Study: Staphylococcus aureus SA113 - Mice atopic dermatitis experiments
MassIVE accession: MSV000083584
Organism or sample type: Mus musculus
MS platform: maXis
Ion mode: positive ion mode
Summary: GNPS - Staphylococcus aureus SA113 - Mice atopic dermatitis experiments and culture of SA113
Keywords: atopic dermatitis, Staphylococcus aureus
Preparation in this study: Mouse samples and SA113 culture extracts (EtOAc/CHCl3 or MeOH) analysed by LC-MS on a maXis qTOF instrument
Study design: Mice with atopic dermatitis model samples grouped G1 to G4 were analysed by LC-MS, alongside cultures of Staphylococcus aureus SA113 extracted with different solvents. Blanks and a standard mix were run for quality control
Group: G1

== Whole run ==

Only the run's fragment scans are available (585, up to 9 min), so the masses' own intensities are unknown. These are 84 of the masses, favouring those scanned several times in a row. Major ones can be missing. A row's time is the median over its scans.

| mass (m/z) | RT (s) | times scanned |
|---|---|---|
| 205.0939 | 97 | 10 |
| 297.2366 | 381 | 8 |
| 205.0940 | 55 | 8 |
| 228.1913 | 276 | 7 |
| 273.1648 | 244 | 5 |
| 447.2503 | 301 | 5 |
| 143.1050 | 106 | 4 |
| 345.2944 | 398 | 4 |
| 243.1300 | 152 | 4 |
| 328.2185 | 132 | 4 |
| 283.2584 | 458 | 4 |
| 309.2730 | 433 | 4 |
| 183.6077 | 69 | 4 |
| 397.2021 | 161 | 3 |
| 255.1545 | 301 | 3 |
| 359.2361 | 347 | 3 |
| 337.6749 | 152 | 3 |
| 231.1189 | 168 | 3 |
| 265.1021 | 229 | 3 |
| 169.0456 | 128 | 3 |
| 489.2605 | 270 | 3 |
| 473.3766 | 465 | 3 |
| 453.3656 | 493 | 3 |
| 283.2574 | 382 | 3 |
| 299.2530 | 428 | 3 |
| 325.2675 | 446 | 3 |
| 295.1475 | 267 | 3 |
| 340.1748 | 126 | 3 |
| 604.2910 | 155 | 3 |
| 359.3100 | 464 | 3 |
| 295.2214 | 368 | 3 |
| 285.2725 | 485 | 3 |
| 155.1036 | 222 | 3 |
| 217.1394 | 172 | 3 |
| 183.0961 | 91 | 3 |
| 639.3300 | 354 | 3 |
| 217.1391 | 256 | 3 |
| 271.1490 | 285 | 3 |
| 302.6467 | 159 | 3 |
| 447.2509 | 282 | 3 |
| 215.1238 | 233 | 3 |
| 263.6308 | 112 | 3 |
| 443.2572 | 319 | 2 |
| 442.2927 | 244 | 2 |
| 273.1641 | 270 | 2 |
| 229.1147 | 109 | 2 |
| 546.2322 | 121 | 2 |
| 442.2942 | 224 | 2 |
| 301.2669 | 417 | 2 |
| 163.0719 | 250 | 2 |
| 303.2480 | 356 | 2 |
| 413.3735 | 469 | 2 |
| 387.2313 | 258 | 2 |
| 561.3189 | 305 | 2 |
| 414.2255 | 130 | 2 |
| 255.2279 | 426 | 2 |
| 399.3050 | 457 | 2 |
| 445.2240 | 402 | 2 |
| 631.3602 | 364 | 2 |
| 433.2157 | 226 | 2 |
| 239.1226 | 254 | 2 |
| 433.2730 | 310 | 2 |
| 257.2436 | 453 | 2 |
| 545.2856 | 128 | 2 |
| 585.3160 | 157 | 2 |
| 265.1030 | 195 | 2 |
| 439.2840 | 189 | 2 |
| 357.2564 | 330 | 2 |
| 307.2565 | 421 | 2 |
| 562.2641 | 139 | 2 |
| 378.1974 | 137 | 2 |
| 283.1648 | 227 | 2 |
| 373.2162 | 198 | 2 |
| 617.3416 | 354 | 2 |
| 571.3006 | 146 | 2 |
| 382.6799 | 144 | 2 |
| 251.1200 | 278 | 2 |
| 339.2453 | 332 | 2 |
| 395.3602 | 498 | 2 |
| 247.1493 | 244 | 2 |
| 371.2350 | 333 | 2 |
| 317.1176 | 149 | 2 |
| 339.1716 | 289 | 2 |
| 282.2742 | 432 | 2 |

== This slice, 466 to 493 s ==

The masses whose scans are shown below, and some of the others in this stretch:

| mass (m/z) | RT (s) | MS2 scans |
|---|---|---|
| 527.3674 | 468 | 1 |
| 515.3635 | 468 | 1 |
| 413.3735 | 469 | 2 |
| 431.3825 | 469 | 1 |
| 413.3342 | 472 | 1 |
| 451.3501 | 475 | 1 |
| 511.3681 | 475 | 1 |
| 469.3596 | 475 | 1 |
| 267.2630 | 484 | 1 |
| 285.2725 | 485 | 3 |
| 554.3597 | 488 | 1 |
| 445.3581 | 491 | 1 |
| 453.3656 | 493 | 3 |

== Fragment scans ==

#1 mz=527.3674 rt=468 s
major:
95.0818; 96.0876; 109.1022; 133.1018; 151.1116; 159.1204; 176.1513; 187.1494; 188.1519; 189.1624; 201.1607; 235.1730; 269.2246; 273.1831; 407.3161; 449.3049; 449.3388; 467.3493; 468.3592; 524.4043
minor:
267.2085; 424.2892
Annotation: Tentative composition C33H51O5+.
Fragment ions: 467.3493 = C31H47O3+ (loss of C2H4O2) | 449.3388 = C31H45O2+ (loss of C2H6O3) | 449.3049 = C30H41O3+ | 407.3161 = C25H43O4+ | 273.1831 = C18H25O2+ | 269.2246 = C20H29+ | 189.1624 = C14H21+ | 187.1494 = C14H19+ | 151.1116 = C10H15O+ | 133.1018 = C10H13+ | 109.1022 = C8H13+

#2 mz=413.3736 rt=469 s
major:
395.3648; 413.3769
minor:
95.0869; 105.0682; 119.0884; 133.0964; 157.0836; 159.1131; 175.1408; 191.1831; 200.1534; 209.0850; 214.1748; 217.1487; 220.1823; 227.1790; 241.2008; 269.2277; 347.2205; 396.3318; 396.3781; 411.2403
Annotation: Ion formula C29H49O+; adduct and structure open.
Possible structures for C29H48O [M+H]+ (probability): C=CCC(C)CCCC(C)C1CCC2C3=C(CCC21C)C1(C)CCC(O)CC1CC3, p=0.20 | 4,4-dimethyl-8,14-cholestadien-3beta-ol, CC(C)CCCC(C)C1CC=C2C3=C(CCC21C)C1(C)CCC(O)C(C)(C)C1CC3, p=0.08 | CC(C)CCCC(C)C1CCC2C3=CC=C4CCC(O)CCC4(C)C(CCC21C)C3, p=0.05 | not listed, p=0.67
Fragment ions: 413.3769 = C29H49O+ precursor | 395.3648 = C29H47+ (loss of H2O) | 269.2277 = C20H29+ | 227.1790 = C17H23+ | 95.0869 = C7H11+

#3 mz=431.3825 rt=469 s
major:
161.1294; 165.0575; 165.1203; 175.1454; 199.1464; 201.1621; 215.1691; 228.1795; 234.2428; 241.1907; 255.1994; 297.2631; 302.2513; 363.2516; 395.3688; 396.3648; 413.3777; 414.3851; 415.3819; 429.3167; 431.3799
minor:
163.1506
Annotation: Tentative composition C29H51O2+. This ion alone may not settle the call. Some main peaks are unassigned, so the spectrum may be mixed.

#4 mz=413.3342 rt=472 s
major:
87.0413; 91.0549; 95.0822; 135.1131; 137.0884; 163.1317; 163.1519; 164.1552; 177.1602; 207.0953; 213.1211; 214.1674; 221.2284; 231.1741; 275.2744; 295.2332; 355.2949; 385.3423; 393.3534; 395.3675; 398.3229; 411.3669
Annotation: Precursor loses CO to 385.3423. Small ions: 163.1317 C8H19O3+, 91.0549 C7H7+.

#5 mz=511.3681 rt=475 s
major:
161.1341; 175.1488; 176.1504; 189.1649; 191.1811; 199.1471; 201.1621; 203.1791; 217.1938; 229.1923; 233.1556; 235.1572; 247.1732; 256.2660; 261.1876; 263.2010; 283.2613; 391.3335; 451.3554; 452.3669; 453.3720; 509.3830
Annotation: Precursor loses C2H4O2 to 451.3554.

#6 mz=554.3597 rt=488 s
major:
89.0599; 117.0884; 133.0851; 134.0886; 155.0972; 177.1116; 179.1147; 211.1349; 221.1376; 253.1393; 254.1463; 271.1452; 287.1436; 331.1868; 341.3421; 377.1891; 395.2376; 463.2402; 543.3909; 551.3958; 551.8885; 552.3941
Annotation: Small ions: 89.0599 C4H9O2+.

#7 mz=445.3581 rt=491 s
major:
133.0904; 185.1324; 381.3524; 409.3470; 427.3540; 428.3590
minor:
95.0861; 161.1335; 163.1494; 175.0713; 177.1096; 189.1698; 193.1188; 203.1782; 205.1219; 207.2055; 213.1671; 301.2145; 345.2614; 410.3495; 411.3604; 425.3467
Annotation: Precursor loses H2O to 427.3540. Small ions: 163.1494 C12H19+, 161.1335 C12H17+, 95.0861 C7H11+. Tentative formulas, best first: C24H49N2O5+, score 0.23.

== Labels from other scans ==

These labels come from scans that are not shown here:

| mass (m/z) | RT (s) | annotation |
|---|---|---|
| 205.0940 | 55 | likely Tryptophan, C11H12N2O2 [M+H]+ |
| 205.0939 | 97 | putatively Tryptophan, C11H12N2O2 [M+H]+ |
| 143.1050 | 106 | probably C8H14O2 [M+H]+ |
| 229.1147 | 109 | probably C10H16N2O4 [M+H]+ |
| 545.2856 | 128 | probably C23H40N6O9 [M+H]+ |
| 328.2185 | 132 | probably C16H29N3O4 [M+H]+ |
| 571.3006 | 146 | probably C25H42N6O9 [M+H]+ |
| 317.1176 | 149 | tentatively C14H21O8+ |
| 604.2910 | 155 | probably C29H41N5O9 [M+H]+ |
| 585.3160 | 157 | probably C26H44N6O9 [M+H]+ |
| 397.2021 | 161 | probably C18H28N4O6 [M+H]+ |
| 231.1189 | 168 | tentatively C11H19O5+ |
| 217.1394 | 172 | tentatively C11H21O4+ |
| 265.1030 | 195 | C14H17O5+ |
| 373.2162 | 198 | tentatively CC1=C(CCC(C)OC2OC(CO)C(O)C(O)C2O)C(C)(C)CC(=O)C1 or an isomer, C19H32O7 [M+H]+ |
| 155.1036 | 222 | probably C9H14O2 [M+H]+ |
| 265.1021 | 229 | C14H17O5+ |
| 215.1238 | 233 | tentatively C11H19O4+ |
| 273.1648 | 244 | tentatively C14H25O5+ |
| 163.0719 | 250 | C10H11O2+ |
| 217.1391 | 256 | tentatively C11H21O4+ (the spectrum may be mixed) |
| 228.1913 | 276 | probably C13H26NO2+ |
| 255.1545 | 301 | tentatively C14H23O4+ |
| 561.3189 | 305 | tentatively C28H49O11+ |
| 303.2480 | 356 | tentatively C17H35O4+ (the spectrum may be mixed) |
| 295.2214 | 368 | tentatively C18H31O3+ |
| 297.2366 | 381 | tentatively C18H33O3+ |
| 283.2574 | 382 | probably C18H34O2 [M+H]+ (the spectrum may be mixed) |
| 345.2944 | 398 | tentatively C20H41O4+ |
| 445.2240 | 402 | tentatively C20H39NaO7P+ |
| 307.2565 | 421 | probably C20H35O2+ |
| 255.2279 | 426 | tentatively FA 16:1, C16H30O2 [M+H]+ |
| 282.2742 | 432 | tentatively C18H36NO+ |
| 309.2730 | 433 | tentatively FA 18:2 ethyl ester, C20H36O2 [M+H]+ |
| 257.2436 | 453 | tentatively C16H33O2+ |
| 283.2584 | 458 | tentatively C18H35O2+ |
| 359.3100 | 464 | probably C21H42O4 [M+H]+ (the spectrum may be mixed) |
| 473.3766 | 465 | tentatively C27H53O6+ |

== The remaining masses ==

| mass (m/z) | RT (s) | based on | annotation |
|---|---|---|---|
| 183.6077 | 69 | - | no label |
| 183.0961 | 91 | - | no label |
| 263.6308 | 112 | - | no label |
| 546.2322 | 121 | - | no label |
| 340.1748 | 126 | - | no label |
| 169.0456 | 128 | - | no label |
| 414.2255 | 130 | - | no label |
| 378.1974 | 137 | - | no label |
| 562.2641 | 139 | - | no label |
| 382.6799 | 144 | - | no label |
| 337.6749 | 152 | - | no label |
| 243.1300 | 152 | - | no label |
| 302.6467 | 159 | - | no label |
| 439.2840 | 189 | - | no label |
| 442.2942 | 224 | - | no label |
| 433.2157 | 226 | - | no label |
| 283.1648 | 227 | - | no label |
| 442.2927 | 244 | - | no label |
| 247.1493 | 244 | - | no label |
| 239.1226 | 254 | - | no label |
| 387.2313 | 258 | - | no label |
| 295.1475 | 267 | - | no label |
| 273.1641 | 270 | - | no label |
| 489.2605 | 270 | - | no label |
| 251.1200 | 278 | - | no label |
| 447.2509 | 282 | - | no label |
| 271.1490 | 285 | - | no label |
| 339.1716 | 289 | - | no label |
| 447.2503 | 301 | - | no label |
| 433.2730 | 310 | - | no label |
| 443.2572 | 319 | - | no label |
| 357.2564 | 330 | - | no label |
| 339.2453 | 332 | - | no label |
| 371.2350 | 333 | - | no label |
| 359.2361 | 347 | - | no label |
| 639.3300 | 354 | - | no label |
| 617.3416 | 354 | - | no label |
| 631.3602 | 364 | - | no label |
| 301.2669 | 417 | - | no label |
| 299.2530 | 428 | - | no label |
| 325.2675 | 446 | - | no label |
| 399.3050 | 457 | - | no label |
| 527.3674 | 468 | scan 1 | tentatively C33H51O5+ |
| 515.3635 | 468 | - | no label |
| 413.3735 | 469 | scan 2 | C29H49O+ |
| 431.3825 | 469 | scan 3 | tentatively C29H51O2+ (the spectrum may be mixed) |
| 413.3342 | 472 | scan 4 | no label |
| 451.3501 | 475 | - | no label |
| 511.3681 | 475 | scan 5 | no label |
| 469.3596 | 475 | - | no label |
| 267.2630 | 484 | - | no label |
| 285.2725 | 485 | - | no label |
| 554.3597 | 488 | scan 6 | no label |
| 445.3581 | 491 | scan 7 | no label |
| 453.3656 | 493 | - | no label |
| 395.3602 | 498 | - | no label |